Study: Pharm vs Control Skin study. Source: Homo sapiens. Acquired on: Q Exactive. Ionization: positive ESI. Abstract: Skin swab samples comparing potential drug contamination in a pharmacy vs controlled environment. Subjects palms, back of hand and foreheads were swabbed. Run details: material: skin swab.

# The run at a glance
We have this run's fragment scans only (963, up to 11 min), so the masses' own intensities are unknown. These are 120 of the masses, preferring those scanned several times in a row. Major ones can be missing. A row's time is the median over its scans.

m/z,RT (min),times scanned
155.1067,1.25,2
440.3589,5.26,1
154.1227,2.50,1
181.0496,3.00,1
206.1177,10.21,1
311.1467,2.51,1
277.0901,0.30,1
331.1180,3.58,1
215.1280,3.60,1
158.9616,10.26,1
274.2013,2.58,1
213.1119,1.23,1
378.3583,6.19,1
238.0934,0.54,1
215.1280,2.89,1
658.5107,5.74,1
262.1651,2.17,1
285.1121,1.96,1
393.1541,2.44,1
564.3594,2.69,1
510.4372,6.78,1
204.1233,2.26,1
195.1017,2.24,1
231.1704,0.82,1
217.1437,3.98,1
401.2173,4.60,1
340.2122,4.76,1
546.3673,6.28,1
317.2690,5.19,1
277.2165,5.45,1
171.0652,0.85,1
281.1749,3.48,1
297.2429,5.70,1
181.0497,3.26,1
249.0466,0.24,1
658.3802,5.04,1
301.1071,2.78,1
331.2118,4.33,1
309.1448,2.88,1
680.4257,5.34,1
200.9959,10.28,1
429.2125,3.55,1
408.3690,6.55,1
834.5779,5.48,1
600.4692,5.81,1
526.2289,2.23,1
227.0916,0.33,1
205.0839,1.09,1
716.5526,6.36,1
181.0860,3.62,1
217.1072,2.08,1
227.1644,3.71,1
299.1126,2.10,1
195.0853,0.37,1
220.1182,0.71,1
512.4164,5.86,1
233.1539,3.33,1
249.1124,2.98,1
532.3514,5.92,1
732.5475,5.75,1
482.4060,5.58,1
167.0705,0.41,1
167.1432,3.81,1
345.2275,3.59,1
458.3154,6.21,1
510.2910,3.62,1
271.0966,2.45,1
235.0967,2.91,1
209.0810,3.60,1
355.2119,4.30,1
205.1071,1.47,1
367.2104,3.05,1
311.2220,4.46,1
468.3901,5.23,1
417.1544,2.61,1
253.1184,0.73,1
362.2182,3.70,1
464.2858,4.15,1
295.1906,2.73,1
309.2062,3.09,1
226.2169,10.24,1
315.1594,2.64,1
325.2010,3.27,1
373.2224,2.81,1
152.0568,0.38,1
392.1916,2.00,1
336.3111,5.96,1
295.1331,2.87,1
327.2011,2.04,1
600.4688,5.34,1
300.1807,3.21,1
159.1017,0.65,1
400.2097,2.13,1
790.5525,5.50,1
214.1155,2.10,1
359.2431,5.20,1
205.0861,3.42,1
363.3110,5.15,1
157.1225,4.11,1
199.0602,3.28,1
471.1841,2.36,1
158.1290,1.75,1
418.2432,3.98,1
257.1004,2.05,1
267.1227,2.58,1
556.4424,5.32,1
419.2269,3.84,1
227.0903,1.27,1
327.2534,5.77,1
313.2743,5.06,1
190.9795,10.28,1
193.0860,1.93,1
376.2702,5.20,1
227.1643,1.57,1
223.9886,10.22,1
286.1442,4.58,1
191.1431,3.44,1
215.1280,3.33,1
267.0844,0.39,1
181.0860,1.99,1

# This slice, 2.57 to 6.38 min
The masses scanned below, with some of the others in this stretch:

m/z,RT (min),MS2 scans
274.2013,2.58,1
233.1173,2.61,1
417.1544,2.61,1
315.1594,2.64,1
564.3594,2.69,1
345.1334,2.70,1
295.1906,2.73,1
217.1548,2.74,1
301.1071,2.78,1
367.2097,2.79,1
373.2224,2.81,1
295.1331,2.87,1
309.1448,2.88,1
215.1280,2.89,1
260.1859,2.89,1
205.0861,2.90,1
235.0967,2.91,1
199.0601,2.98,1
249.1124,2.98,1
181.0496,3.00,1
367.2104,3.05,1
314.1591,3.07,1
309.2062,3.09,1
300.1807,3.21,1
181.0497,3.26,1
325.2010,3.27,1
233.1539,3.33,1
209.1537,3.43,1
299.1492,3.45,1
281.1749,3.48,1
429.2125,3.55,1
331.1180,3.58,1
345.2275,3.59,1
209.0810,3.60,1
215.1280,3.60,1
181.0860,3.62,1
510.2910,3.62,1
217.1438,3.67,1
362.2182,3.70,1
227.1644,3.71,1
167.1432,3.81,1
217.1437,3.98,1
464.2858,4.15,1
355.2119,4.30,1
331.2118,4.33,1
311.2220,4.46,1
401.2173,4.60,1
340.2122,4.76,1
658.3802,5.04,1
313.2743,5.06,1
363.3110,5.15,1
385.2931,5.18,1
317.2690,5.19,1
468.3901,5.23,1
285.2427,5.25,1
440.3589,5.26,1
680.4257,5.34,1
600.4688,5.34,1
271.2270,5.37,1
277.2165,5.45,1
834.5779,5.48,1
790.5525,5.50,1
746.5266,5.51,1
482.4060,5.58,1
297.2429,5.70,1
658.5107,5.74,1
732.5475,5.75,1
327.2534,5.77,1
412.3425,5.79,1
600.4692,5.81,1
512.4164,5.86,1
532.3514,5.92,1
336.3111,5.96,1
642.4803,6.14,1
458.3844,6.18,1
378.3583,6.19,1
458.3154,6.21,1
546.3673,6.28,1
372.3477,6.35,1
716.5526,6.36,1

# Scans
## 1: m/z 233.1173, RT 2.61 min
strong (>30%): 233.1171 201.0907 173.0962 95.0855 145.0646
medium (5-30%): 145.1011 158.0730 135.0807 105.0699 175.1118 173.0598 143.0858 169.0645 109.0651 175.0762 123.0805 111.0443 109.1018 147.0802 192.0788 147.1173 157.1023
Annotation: The ion is C14H17O3+. Confidence 0.99.
Peaks: 95.0855 = C7H11+ (loss of C7H6O3); 105.0699 = C8H9+ (loss of C6H8O3); 109.0651 = C7H9O+ (loss of C7H8O2); 109.1018 = C8H13+ (loss of C6H4O3); 111.0443 = C6H7O2+ (loss of C8H10O); 135.0807 = C9H11O+ (loss of C5H6O2); 143.0858 = C11H11+ (loss of C3H6O3); 145.0646 = C10H9O+ (loss of C4H8O2); 145.1011 = C11H13+ (loss of C3H4O3); 147.0802 = C10H11O+ (loss of C4H6O2); 147.1173 = C11H15+ (loss of C3H2O3); 157.1023 = C12H13+ (loss of C2H4O3); 158.0730 = C11H10O+•; 169.0645 = C12H9O+; 173.0598 = C11H9O2+ (loss of C3H8O); 173.0962 = C12H13O+ (loss of C2H4O2); 175.0762 = C11H11O2+ (loss of C3H6O); 175.1118 = C12H15O+ (loss of C2H2O2); 192.0788 = C11H12O3+•; 201.0907 = C13H13O2+ (loss of CH4O); 233.1171 = C14H17O3+ precursor

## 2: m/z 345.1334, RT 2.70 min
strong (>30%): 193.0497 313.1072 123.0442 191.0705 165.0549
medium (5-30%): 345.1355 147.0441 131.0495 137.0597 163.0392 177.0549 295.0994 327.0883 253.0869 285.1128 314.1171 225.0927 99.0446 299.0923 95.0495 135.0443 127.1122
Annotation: The ion is C19H21O6+. Confidence 0.98.
Peaks: 95.0495 = C6H7O+; 99.0446 = C5H7O2+; 123.0442 = C7H7O2+; 127.1122 = C8H15O+; 131.0495 = C9H7O+; 135.0443 = C8H7O2+; 137.0597 = C8H9O2+; 147.0441 = C9H7O2+ (loss of C10H14O4); 163.0392 = C9H7O3+ (loss of C10H14O3); 165.0549 = C9H9O3+ (loss of C10H12O3); 177.0549 = C10H9O3+ (loss of C9H12O3); 191.0705 = C11H11O3+ (loss of C8H10O3); 193.0497 = C10H9O4+ (loss of C9H12O2); 253.0869 = C16H13O3+ (loss of C3H8O3); 285.1128 = C17H17O4+ (loss of C2H4O2); 299.0923 = C17H15O5+ (loss of C2H6O); 313.1072 = C18H17O5+ (loss of CH4O); 345.1355 = C19H21O6+ precursor

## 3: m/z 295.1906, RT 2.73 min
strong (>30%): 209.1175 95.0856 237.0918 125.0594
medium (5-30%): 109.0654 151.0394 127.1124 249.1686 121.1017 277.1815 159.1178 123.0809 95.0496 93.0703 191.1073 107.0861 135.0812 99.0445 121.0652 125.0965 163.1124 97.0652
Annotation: Tentative composition C17H27O4+. Confidence 0.81.
Peaks: 93.0703 = C7H9+; 95.0496 = C6H7O+; 95.0856 = C7H11+; 97.0652 = C6H9O+ (loss of C11H18O3); 99.0445 = C5H7O2+ (loss of C12H20O2); 107.0861 = C8H11+ (loss of C9H16O4); 109.0654 = C7H9O+ (loss of C10H18O3); 121.0652 = C8H9O+ (loss of C9H18O3); 121.1017 = C9H13+ (loss of C8H14O4); 125.0594 = C7H9O2+ (loss of C10H18O2); 125.0965 = C8H13O+ (loss of C9H14O3); 127.1124 = C8H15O+ (loss of C9H12O3); 135.0812 = C9H11O+ (loss of C8H16O3); 151.0394 = C8H7O3+ (loss of C9H20O); 159.1178 = C12H15+ (loss of C5H12O4); 163.1124 = C11H15O+ (loss of C6H12O3); 191.1073 = C12H15O2+ (loss of C5H12O2); 209.1175 = C12H17O3+ (loss of C5H10O)

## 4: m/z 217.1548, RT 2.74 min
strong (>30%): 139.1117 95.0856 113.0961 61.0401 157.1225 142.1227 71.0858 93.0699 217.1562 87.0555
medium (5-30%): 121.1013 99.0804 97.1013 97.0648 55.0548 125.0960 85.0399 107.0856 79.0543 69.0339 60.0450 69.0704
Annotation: The ion is C10H21N2O3+. Confidence 0.98.
Peaks: 55.0548 = C4H7+ (loss of C6H14N2O3); 60.0450 = C2H6NO+ (loss of C8H15NO2); 69.0339 = C4H5O+ (loss of C6H16N2O2); 69.0704 = C5H9+ (loss of C5H12N2O3); 71.0858 = C5H11+ (loss of C5H10N2O3); 79.0543 = C6H7+; 85.0399 = C3H5N2O+ (loss of C7H16O2); 87.0555 = C3H7N2O+ (loss of C7H14O2); 93.0699 = C7H9+; 95.0856 = C7H11+ (loss of C3H10N2O3); 97.0648 = C6H9O+ (loss of C4H12N2O2); 97.1013 = C7H13+ (loss of C3H8N2O3); 99.0804 = C6H11O+ (loss of C4H10N2O2); 107.0856 = C8H11+; 113.0961 = C7H13O+ (loss of C3H8N2O2); 121.1013 = C9H13+; 125.0960 = C8H13O+ (loss of C2H8N2O2); 139.1117 = C9H15O+ (loss of CH6N2O2); 142.1227 = C8H16NO+ (loss of C2H5NO2); 157.1225 = C9H17O2+ (loss of CH4N2O); 217.1562 = C10H21N2O3+ precursor

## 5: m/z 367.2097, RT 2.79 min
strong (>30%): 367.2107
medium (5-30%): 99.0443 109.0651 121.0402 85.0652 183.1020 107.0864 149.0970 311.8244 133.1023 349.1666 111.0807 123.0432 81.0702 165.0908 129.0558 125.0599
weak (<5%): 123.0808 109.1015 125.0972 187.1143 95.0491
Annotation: Tentative composition C18H32NaO6+. Confidence 0.59.
Peaks: 81.0702 = C6H9+; 85.0652 = C5H9O+; 95.0491 = C6H7O+; 99.0443 = C5H7O2+; 107.0864 = C8H11+; 109.0651 = C7H9O+; 109.1015 = C8H13+; 111.0807 = C7H11O+; 125.0599 = C7H9O2+; 125.0972 = C8H13O+; 129.0558 = C6H9O3+; 133.1023 = C10H13+; 149.0970 = C10H13O+; 165.0908 = C10H13O2+; 183.1020 = C10H15O3+ (loss of C8H17NaO3); 367.2107 = C18H32NaO6+ precursor

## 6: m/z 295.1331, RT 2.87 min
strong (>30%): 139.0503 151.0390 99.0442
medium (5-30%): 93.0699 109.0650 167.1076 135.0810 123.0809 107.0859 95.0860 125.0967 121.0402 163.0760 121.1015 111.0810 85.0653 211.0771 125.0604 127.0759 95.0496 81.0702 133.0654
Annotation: The ion is C19H19O3+. This ion alone may not settle the call. Confidence 0.96.
Peaks: 81.0702 = C6H9+; 85.0653 = C5H9O+; 93.0699 = C7H9+; 95.0496 = C6H7O+; 95.0860 = C7H11+; 99.0442 = C5H7O2+ (loss of C14H12O); 107.0859 = C8H11+ (loss of C11H8O3); 109.0650 = C7H9O+ (loss of C12H10O2); 111.0810 = C7H11O+ (loss of C12H8O2); 121.1015 = C9H13+ (loss of C10H6O3); 125.0604 = C7H9O2+ (loss of C12H10O); 125.0967 = C8H13O+ (loss of C11H6O2); 127.0759 = C7H11O2+ (loss of C12H8O); 133.0654 = C9H9O+ (loss of C10H10O2); 135.0810 = C9H11O+ (loss of C10H8O2); 151.0390 = C8H7O3+ (loss of C11H12); 163.0760 = C10H11O2+ (loss of C9H8O)

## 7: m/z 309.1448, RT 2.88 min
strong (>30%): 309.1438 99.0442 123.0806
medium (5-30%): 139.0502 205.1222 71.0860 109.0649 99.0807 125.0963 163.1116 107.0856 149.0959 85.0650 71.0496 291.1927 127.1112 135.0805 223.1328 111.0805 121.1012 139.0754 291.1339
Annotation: Tentative composition C15H21N2O5+. Confidence 0.59.
Peaks: 71.0496 = C4H7O+; 71.0860 = C5H11+; 85.0650 = C5H9O+; 99.0442 = C5H7O2+; 99.0807 = C6H11O+; 107.0856 = C8H11+; 109.0649 = C7H9O+; 111.0805 = C7H11O+ (loss of C8H10N2O4); 121.1012 = C9H13+ (loss of C6H8N2O5); 125.0963 = C8H13O+ (loss of C7H8N2O4); 127.1112 = C8H15O+ (loss of C7H6N2O4); 135.0805 = C9H11O+ (loss of C6H10N2O4); 139.0502 = C6H7N2O2+ (loss of C9H14O3); 139.0754 = C8H11O2+ (loss of C7H10N2O3); 149.0959 = C10H13O+ (loss of C5H8N2O4); 163.1116 = C11H15O+ (loss of C4H6N2O4); 205.1222 = C13H17O2+ (loss of C2H4N2O3); 223.1328 = C13H19O3+ (loss of C2H2N2O2); 291.1339 = C15H19N2O4+ (loss of H2O); 309.1438 = C15H21N2O5+ precursor

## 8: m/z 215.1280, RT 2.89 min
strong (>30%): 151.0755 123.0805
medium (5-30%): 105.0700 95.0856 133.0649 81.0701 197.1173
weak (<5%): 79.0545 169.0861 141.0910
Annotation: The ion is C11H19O4+. Confidence 1.00.
Peaks: 79.0545 = C6H7+ (loss of C5H12O4); 81.0701 = C6H9+ (loss of C5H10O4); 95.0856 = C7H11+ (loss of C4H8O4); 105.0700 = C8H9+; 133.0649 = C9H9O+; 151.0755 = C9H11O2+; 197.1173 = C11H17O3+ (loss of H2O)

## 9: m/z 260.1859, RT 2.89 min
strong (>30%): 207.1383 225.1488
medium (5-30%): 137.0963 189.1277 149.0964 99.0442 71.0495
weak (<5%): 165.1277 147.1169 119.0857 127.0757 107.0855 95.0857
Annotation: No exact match. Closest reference: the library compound, CC(C)(O)C1CC=C(CCO)C(O)C1 ([M+NH4]+ 218.1751), shifted by +42.0106 (+C2H2O). Formula C13H22O4, [M+NH4]+. The formula is firmer than the structure.
Peaks: 95.0857 = C7H11+ (loss of C6H15NO4); 107.0855 = C8H11+; 119.0857 = C9H11+; 137.0963 = C9H13O+; 147.1169 = C11H15+; 149.0964 = C10H13O+; 165.1277 = C11H17O+; 189.1277 = C13H17O+; 207.1383 = C13H19O2+ (loss of 2 H2O + NH3); 225.1488 = C13H21O3+ (loss of H2O + NH3)

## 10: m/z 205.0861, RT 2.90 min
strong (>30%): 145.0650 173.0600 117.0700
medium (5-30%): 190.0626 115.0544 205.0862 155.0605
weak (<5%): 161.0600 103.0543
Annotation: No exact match. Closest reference: Sinapyl alcohol, COc1cc(C=CCO)cc(OC)c1O ([M+H-H2O]+ 193.0859), shifted by +12.0000 (+C). That gives C12H13O3+. The formula is firmer than the structure.
Peaks: 103.0543 = C8H7+ (loss of C4H6O3); 115.0544 = C9H7+ (loss of C3H6O3); 117.0700 = C9H9+ (loss of C3H4O3); 145.0650 = C10H9O+ (loss of C2H4O2); 161.0600 = C10H9O2+ (loss of C2H4O); 173.0600 = C11H9O2+ (loss of CH4O); 205.0862 = C12H13O3+ precursor

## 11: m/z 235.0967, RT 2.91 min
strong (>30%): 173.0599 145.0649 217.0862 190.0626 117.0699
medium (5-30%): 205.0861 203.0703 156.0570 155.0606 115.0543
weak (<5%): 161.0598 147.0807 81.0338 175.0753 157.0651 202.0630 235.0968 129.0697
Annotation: The ion is C13H15O4+. Confidence 1.00.
Peaks: 115.0543 = C9H7+ (loss of C4H8O4); 117.0699 = C9H9+ (loss of C4H6O4); 145.0649 = C10H9O+ (loss of C3H6O3); 147.0807 = C10H11O+ (loss of C3H4O3); 161.0598 = C10H9O2+ (loss of C3H6O2); 173.0599 = C11H9O2+ (loss of C2H6O2); 190.0626 = C11H10O3+•; 203.0703 = C12H11O3+ (loss of CH4O); 205.0861 = C12H13O3+ (loss of CH2O); 217.0862 = C13H13O3+ (loss of H2O); 235.0968 = C13H15O4+ precursor

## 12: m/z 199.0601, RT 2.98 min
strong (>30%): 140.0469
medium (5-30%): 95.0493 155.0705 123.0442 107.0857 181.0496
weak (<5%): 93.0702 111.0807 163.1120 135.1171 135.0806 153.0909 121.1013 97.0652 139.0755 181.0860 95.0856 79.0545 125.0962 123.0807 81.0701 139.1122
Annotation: Level 3: C9H10O5 | [M+H]+ | Syringic acid or isomer | COc1cc(C(=O)O)cc(OC)c1O.
Peaks: 79.0545 = C6H7+ (loss of C3H4O5); 95.0493 = C6H7O+ (loss of C3H4O4); 123.0442 = C7H7O2+ (loss of C2H4O3); 140.0469 = C7H8O3+•; 155.0705 = C8H11O3+ (loss of CO2); 181.0496 = C9H9O4+ (loss of H2O)

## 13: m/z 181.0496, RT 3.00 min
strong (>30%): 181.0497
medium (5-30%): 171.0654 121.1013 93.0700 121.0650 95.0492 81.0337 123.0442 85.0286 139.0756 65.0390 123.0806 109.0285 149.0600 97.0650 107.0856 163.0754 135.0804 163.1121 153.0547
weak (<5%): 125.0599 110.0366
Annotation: Elutes with scan 12, and the two masses fit one molecule, C9H10O5, as [M+H]+ there and [M+H-H2O]+ here. So this ion is probably C9H9O4+.
Peaks: 65.0390 = C5H5+ (loss of C4H4O4); 81.0337 = C5H5O+ (loss of C4H4O3); 85.0286 = C4H5O2+ (loss of C5H4O2); 93.0700 = C7H9+ (loss of C2O4); 95.0492 = C6H7O+ (loss of C3H2O3); 97.0650 = C6H9O+ (loss of C3O3); 109.0285 = C6H5O2+ (loss of C3H4O2); 110.0366 = C6H6O2+•; 123.0442 = C7H7O2+ (loss of C2H2O2); 125.0599 = C7H9O2+ (loss of C2O2); 153.0547 = C8H9O3+ (loss of CO); 181.0497 = C9H9O4+ precursor

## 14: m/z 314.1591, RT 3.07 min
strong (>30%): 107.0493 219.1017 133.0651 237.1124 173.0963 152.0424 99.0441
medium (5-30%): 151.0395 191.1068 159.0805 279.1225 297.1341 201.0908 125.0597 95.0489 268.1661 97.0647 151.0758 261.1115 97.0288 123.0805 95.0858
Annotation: Tentative composition C15H24NO6+. Confidence 0.64.
Peaks: 95.0489 = C6H7O+; 95.0858 = C7H11+; 97.0288 = C5H5O2+; 97.0647 = C6H9O+; 99.0441 = C5H7O2+; 107.0493 = C7H7O+; 125.0597 = C7H9O2+ (loss of C8H15NO4); 133.0651 = C9H9O+ (loss of C6H15NO5); 151.0395 = C8H7O3+ (loss of C7H17NO3); 151.0758 = C9H11O2+ (loss of C6H13NO4); 159.0805 = C11H11O+; 173.0963 = C12H13O+; 191.1068 = C12H15O2+ (loss of C3H9NO4); 201.0908 = C13H13O2+; 219.1017 = C13H15O3+; 237.1124 = C13H17O4+ (loss of C2H7NO2); 261.1115 = C15H17O4+ (loss of 2 H2O + NH3); 279.1225 = C15H19O5+ (loss of H2O + NH3); 297.1341 = C15H21O6+ (loss of NH3)

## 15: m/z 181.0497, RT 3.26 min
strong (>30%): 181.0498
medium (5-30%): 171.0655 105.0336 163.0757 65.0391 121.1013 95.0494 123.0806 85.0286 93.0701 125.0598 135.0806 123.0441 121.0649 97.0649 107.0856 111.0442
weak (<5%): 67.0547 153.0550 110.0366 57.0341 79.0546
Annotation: The ion is C9H9O4+. Confidence 1.00.
Peaks: 57.0341 = C3H5O+ (loss of C6H4O3); 65.0391 = C5H5+ (loss of C4H4O4); 67.0547 = C5H7+ (loss of C4H2O4); 79.0546 = C6H7+ (loss of C3H2O4); 85.0286 = C4H5O2+ (loss of C5H4O2); 93.0701 = C7H9+ (loss of C2O4); 95.0494 = C6H7O+ (loss of C3H2O3); 97.0649 = C6H9O+ (loss of C3O3); 105.0336 = C7H5O+ (loss of C2H4O3); 110.0366 = C6H6O2+•; 111.0442 = C6H7O2+ (loss of C3H2O2); 123.0441 = C7H7O2+ (loss of C2H2O2); 125.0598 = C7H9O2+ (loss of C2O2); 153.0550 = C8H9O3+ (loss of CO); 181.0498 = C9H9O4+ precursor

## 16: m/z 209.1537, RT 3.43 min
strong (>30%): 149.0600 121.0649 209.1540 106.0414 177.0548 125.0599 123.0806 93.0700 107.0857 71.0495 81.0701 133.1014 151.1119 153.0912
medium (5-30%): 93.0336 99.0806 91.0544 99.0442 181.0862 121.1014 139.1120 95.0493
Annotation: Likely formula C13H20O2 ([M+H]+, ion C13H21O2+). Confidence 0.92.
Peaks: 71.0495 = C4H7O+ (loss of C9H14O); 81.0701 = C6H9+ (loss of C7H12O2); 91.0544 = C7H7+ (loss of C6H14O2); 93.0336 = C6H5O+ (loss of C7H16O); 93.0700 = C7H9+ (loss of C6H12O2); 95.0493 = C6H7O+ (loss of C7H14O); 99.0442 = C5H7O2+ (loss of C8H14); 99.0806 = C6H11O+ (loss of C7H10O); 106.0414 = C7H6O+•; 107.0857 = C8H11+ (loss of C5H10O2); 121.0649 = C8H9O+ (loss of C5H12O); 121.1014 = C9H13+ (loss of C4H8O2); 125.0599 = C7H9O2+ (loss of C6H12); 133.1014 = C10H13+ (loss of C3H8O2); 139.1120 = C9H15O+ (loss of C4H6O); 151.1119 = C10H15O+ (loss of C3H6O); 153.0912 = C9H13O2+ (loss of C4H8); 209.1540 = C13H21O2+ precursor

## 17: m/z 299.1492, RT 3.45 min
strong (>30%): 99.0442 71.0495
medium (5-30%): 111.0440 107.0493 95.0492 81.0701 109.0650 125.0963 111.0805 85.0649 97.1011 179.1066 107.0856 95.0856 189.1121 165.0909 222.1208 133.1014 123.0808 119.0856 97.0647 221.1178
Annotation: Likely formula C15H22O6 ([M+H]+, ion C15H23O6+). Confidence 0.75.
Peaks: 71.0495 = C4H7O+; 81.0701 = C6H9+; 85.0649 = C5H9O+; 95.0492 = C6H7O+; 95.0856 = C7H11+; 97.0647 = C6H9O+; 97.1011 = C7H13+; 99.0442 = C5H7O2+; 107.0493 = C7H7O+ (loss of C8H16O5); 107.0856 = C8H11+ (loss of C7H12O6); 109.0650 = C7H9O+ (loss of C8H14O5); 111.0440 = C6H7O2+ (loss of C9H16O4); 111.0805 = C7H11O+ (loss of C8H12O5); 119.0856 = C9H11+ (loss of C6H12O6); 125.0963 = C8H13O+ (loss of C7H10O5); 133.1014 = C10H13+ (loss of C5H10O6); 165.0909 = C10H13O2+ (loss of C5H10O4); 179.1066 = C11H15O2+ (loss of C4H8O4); 189.1121 = C9H17O4+ (loss of C6H6O2); 221.1178 = C13H17O3+ (loss of C2H6O3)

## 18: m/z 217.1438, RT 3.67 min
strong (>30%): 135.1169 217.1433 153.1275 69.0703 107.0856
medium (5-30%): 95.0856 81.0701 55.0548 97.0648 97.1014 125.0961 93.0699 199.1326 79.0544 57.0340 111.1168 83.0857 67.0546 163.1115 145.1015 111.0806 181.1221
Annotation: [M+H]+ of C11H20O4, probably Undecanedioic acid, O=C(O)CCCCCCCCCC(=O)O. Confidence 0.87.
Peaks: 55.0548 = C4H7+ (loss of C7H14O4); 57.0340 = C3H5O+ (loss of C8H16O3); 67.0546 = C5H7+ (loss of C6H14O4); 69.0703 = C5H9+ (loss of C6H12O4); 79.0544 = C6H7+; 81.0701 = C6H9+ (loss of C5H12O4); 83.0857 = C6H11+ (loss of C5H10O4); 93.0699 = C7H9+; 95.0856 = C7H11+ (loss of C4H10O4); 97.0648 = C6H9O+ (loss of C5H12O3); 97.1014 = C7H13+ (loss of C4H8O4); 107.0856 = C8H11+; 111.0806 = C7H11O+ (loss of C4H10O3); 111.1168 = C8H15+ (loss of C3H6O4); 125.0961 = C8H13O+ (loss of C3H8O3); 135.1169 = C10H15+; 145.1015 = C11H13+; 153.1275 = C10H17O+ (loss of CH2O2 + H2O); 163.1115 = C11H15O+ (loss of 3 H2O); 181.1221 = C11H17O2+ (loss of 2 H2O); 199.1326 = C11H19O3+ (loss of H2O); 217.1433 = C11H21O4+ precursor
Candidates for C11H20O4 [M+H]+, with the chance of each: Undecanedioic acid, O=C(O)CCCCCCCCCC(=O)O, p=0.87; something else, p=0.13

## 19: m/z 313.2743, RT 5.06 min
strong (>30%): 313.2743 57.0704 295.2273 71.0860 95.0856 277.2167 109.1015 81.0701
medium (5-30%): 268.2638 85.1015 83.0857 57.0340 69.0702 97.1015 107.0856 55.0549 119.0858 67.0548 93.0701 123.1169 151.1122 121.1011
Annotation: The ion is C19H37O3+. Confidence 1.00.
Peaks: 55.0549 = C4H7+; 57.0340 = C3H5O+; 57.0704 = C4H9+; 67.0548 = C5H7+; 69.0702 = C5H9+; 71.0860 = C5H11+; 81.0701 = C6H9+; 83.0857 = C6H11+; 85.1015 = C6H13+; 93.0701 = C7H9+; 95.0856 = C7H11+; 97.1015 = C7H13+; 107.0856 = C8H11+; 109.1015 = C8H13+; 119.0858 = C9H11+; 121.1011 = C9H13+; 123.1169 = C9H15+ (loss of C10H22O3); 151.1122 = C10H15O+; 313.2743 = C19H37O3+ precursor

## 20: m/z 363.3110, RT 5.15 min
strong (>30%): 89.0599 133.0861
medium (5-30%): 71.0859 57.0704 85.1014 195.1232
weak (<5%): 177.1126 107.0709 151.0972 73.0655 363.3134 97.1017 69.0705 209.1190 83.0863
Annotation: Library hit: 3,6,9,12-Tetraoxatetracosan-1-ol; C20H42O5; [M+H]+; CCCCCCCCCCCCOCCOCCOCCOCCO. The spectrum does not place double bonds or branches.
Peaks: 57.0704 = C4H9+; 69.0705 = C5H9+; 71.0859 = C5H11+; 73.0655 = C4H9O+; 83.0863 = C6H11+; 85.1014 = C6H13+; 97.1017 = C7H13+; 107.0709 = C4H11O3+; 151.0972 = C6H15O4+; 195.1232 = C8H19O5+ (loss of C12H24); 363.3134 = C20H43O5+ precursor

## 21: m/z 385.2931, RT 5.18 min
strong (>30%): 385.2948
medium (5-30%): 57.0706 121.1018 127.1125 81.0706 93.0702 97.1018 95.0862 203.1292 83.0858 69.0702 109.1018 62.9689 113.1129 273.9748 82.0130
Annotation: Appears at about the same time as scan 20, and the two masses fit one molecule, C20H42O5, as [M+H]+ there and [M+Na]+ here. [M+Na]+ of C20H42O5; a weak lead is 3,6,9,12-Tetraoxatetracosan-1-ol, CCCCCCCCCCCCOCCOCCOCCOCCO or something close to it. Confidence 0.58. Class: Organooxygen compounds. This ion alone may not settle the call.
Peaks: 57.0706 = C4H9+; 69.0702 = C5H9+; 81.0706 = C6H9+; 83.0858 = C6H11+; 93.0702 = C7H9+; 95.0862 = C7H11+; 97.1018 = C7H13+; 109.1018 = C8H13+; 121.1018 = C9H13+; 127.1125 = C8H15O+; 385.2948 = C20H42NaO5+ precursor

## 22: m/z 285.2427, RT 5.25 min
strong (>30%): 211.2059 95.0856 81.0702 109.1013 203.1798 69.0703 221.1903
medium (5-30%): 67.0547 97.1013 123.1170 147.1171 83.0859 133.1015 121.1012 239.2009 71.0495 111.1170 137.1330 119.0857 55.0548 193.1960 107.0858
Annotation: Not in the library, but it fragments like FA 18:2;O offset by -12.0000 = -C. Formula C17H32O3, [M+H]+. The link is tentative.
Peaks: 55.0548 = C4H7+; 67.0547 = C5H7+; 69.0703 = C5H9+; 71.0495 = C4H7O+; 81.0702 = C6H9+; 83.0859 = C6H11+; 95.0856 = C7H11+ (loss of C10H22O3); 97.1013 = C7H13+ (loss of C10H20O3); 107.0858 = C8H11+; 109.1013 = C8H13+ (loss of C9H20O3); 111.1170 = C8H15+ (loss of C9H18O3); 119.0857 = C9H11+; 121.1012 = C9H13+; 123.1170 = C9H15+ (loss of C8H18O3); 133.1015 = C10H13+; 137.1330 = C10H17+ (loss of C7H16O3); 147.1171 = C11H15+

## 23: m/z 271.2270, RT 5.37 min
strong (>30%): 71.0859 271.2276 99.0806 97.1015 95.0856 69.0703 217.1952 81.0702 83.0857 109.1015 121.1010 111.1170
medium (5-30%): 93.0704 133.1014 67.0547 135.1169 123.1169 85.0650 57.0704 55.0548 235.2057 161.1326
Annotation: Level 3: related to the [M+H-H2O]+ ion of 8-hydroxy-8-(3-octyloxiran-2-yl)octanoic acid, CCCCCCCCC1OC1C(O)CCCCCCC(=O)O, with -C2H2 (-26.0157 Da). Ion formula C16H31O3+. The scaffold is a hypothesis.
Peaks: 55.0548 = C4H7+; 57.0704 = C4H9+; 67.0547 = C5H7+; 69.0703 = C5H9+; 71.0859 = C5H11+; 81.0702 = C6H9+ (loss of C10H22O3); 83.0857 = C6H11+ (loss of C10H20O3); 85.0650 = C5H9O+ (loss of C11H22O2); 93.0704 = C7H9+; 95.0856 = C7H11+ (loss of C9H20O3); 97.1015 = C7H13+ (loss of C9H18O3); 99.0806 = C6H11O+ (loss of C10H20O2); 109.1015 = C8H13+ (loss of C8H18O3); 111.1170 = C8H15+ (loss of C8H16O3); 121.1010 = C9H13+; 123.1169 = C9H15+ (loss of C7H16O3); 133.1014 = C10H13+; 135.1169 = C10H15+; 217.1952 = C16H25+ (loss of 3 H2O); 235.2057 = C16H27O+ (loss of 2 H2O); 271.2276 = C16H31O3+ precursor

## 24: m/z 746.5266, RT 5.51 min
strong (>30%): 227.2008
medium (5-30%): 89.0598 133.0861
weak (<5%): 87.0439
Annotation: [M+NH4]+ of C36H72O14; a weak lead is CCCCCCCCCCCC(=O)OCCOCCOCCOCCOCCOCCOCCOCCOCCOCCOCCOCCO or something close to it. Confidence 0.70. Class: Fatty Acyls.
Peaks: 89.0598 = C4H9O2+; 133.0861 = C6H13O3+; 227.2008 = C14H27O2+

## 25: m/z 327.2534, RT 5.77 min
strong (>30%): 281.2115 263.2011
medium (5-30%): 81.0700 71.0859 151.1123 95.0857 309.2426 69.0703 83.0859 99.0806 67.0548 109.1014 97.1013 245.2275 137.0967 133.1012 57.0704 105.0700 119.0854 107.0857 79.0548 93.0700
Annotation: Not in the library, but it fragments like Acaranoic acid (CCCCCCCCCCC1CC(C(=O)O)C(C)C(=O)O1) offset by +28.0313 = +C2H4. Likely C19H34O4, observed as [M+H]+. The scaffold is a hypothesis.
Peaks: 57.0704 = C4H9+; 67.0548 = C5H7+; 69.0703 = C5H9+; 71.0859 = C5H11+; 79.0548 = C6H7+; 81.0700 = C6H9+; 83.0859 = C6H11+; 93.0700 = C7H9+; 95.0857 = C7H11+; 97.1013 = C7H13+; 105.0700 = C8H9+; 107.0857 = C8H11+; 109.1014 = C8H13+; 119.0854 = C9H11+; 133.1012 = C10H13+; 137.0967 = C9H13O+ (loss of C10H22O3); 151.1123 = C10H15O+ (loss of C9H20O3); 245.2275 = C18H29+; 263.2011 = C17H27O2+; 281.2115 = C17H29O3+ (loss of C2H6O); 309.2426 = C19H33O3+ (loss of H2O)

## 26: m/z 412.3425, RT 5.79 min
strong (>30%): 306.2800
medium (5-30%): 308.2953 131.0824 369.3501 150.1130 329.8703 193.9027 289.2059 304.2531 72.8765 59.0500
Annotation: The ion is C24H46NO4+. Confidence 0.95.
Peaks: 59.0500 = C3H7O+; 150.1130 = C6H16NO3+; 306.2800 = C20H36NO+ (loss of C4H10O3); 308.2953 = C20H38NO+ (loss of C4H8O3)

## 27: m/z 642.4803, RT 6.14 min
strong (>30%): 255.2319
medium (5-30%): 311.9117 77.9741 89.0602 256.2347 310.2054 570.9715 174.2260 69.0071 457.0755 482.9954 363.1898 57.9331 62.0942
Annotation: [M+NH4]+ of C32H64O11; a weak lead is CCCCCCCCCCCCCC(=O)OCCOCCOCCOCCOCCOCCOCCOCCOCCO or something close to it. A better scan would help confirm this. Confidence 0.68.
Peaks: 89.0602 = C4H9O2+; 255.2319 = C16H31O2+

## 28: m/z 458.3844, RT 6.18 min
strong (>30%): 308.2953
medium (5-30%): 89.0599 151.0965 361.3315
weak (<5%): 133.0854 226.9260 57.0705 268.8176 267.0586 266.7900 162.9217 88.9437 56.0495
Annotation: [M+H]+ of C26H51NO5; probably CCCCCCCCC=CCCCCCCCC(=O)NCCOCCOCCOCCO or a near isomer. Confidence 0.72.
Peaks: 151.0965 = C6H15O4+; 308.2953 = C20H38NO+ (loss of C6H14O4); 361.3315 = C21H45O4+ (loss of C5H7NO)

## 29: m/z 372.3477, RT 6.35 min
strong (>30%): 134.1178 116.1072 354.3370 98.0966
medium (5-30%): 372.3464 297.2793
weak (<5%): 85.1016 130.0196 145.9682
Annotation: Likely formula C22H45NO3 ([M+H]+, ion C22H46NO3+). Confidence 0.99. Class: Fatty Acyls.
Peaks: 85.1016 = C6H13+; 98.0966 = C6H12N+; 116.1072 = C6H14NO+; 134.1178 = C6H16NO2+; 297.2793 = C19H37O2+ (loss of C3H9NO); 354.3370 = C22H44NO2+ (loss of H2O); 372.3464 = C22H46NO3+ precursor
Candidates for C22H45NO3 [M+H]+, with the chance of each: N,N-bis(2-hydroxypropyl)hexadecanamide, CCCCCCCCCCCCCCCC(=O)N(CC(C)O)CC(C)O, p=0.47; something else, p=0.53

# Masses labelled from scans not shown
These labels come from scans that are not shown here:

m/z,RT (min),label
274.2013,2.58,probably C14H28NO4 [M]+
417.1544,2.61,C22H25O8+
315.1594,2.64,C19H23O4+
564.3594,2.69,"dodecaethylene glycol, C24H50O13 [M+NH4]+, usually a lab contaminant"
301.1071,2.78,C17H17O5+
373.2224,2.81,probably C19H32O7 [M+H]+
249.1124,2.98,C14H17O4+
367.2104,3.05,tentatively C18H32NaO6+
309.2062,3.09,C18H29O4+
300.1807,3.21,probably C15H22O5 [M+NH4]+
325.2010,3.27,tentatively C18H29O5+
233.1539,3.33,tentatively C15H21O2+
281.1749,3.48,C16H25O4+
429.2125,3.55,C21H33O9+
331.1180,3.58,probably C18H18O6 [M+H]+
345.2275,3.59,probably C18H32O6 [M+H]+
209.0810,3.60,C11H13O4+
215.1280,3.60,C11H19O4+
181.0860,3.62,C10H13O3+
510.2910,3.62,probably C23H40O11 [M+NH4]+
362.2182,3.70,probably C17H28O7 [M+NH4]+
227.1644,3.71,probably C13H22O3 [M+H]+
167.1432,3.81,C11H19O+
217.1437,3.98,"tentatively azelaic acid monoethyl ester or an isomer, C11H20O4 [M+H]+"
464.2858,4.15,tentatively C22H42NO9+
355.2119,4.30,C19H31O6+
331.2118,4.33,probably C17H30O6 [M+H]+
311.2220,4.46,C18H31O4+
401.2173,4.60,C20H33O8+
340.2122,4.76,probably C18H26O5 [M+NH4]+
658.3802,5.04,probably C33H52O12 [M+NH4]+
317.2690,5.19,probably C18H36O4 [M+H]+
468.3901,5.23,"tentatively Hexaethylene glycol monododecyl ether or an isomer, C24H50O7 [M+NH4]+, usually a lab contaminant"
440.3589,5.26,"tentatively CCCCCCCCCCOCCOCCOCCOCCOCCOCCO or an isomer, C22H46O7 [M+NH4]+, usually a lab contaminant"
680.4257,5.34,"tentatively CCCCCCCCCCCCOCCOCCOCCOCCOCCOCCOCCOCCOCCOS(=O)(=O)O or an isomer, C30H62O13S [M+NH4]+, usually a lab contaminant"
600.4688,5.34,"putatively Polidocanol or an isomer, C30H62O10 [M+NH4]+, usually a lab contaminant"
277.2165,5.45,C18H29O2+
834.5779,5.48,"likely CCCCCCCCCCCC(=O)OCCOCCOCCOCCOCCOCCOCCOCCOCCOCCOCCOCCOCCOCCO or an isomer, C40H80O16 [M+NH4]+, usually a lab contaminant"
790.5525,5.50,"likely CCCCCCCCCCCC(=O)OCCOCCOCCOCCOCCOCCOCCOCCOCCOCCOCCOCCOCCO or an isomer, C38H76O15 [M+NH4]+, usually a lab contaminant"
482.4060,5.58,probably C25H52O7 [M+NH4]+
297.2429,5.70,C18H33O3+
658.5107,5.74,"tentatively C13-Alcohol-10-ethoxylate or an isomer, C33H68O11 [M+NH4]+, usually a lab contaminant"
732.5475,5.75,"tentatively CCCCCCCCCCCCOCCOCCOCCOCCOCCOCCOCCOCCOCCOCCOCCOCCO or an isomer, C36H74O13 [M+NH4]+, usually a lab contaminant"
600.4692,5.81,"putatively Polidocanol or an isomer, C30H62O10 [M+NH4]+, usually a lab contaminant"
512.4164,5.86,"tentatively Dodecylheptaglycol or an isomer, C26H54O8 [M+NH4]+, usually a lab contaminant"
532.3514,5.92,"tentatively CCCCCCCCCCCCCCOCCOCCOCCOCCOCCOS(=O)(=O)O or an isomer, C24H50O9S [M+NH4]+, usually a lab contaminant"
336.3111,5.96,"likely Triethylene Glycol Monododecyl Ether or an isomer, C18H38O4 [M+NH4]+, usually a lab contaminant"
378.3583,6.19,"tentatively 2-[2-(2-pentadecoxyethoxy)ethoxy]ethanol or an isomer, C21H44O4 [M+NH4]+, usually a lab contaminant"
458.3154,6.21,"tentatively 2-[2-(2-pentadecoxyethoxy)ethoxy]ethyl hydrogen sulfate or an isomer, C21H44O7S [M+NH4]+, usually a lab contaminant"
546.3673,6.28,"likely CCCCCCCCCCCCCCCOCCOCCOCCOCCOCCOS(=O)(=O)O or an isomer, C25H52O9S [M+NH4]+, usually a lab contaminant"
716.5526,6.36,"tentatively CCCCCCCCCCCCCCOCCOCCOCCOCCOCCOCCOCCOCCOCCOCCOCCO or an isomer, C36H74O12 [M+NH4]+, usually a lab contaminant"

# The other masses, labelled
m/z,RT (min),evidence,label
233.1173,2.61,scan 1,C14H17O3+
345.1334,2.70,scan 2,C19H21O6+
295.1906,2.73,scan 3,tentatively C17H27O4+
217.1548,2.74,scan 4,C10H21N2O3+
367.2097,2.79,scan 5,tentatively C18H32NaO6+
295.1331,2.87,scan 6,probably C19H19O3+
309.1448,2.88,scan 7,tentatively C15H21N2O5+
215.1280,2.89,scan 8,C11H19O4+
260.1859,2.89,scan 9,probably C13H22O4 [M+NH4]+
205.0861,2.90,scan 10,C12H13O3+
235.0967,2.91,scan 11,C13H15O4+
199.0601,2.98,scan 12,"tentatively Syringic acid or an isomer, C9H10O5 [M+H]+"
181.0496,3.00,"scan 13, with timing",probably [M+H-H2O]+ of the molecule that gives 199.0601 (tentatively Syringic acid or an isomer)
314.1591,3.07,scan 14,tentatively C15H24NO6+
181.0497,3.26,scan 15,C9H9O4+
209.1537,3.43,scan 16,probably C13H20O2 [M+H]+
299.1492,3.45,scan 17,probably C15H22O6 [M+H]+
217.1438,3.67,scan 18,"likely Undecanedioic acid, C11H20O4 [M+H]+"
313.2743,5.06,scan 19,C19H37O3+
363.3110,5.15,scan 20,"putatively 3,6,9,12-Tetraoxatetracosan-1-ol or an isomer, C20H42O5 [M+H]+, usually a lab contaminant"
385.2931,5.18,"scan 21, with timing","probably [M+Na]+ of the molecule that gives 363.3110 (putatively 3,6,9,12-Tetraoxatetracosan-1-ol or an isomer), usually a lab contaminant"
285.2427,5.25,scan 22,probably C17H32O3 [M+H]+
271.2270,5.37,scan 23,C16H31O3+
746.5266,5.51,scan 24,"tentatively CCCCCCCCCCCC(=O)OCCOCCOCCOCCOCCOCCOCCOCCOCCOCCOCCOCCO or an isomer, C36H72O14 [M+NH4]+, usually a lab contaminant"
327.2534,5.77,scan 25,probably C19H34O4 [M+H]+
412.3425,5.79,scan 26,C24H46NO4+
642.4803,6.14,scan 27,"tentatively CCCCCCCCCCCCCC(=O)OCCOCCOCCOCCOCCOCCOCCOCCOCCO or an isomer, C32H64O11 [M+NH4]+, usually a lab contaminant"
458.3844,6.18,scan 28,"likely CCCCCCCCC=CCCCCCCCC(=O)NCCOCCOCCOCCO or an isomer, C26H51NO5 [M+H]+, usually a lab contaminant"
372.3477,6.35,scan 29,probably C22H45NO3 [M+H]+

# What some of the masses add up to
- At 2.98 min, 2 masses probably come from one molecule, tentatively Syringic acid or an isomer (C9H10O5): 199.0601 [M+H]+ and 181.0496 [M+H-H2O]+.
- At 5.15 min, 2 masses probably come from one molecule, putatively 3,6,9,12-Tetraoxatetracosan-1-ol or an isomer (C20H42O5), usually a lab contaminant: 363.3110 [M+H]+ and 385.2931 [M+Na]+.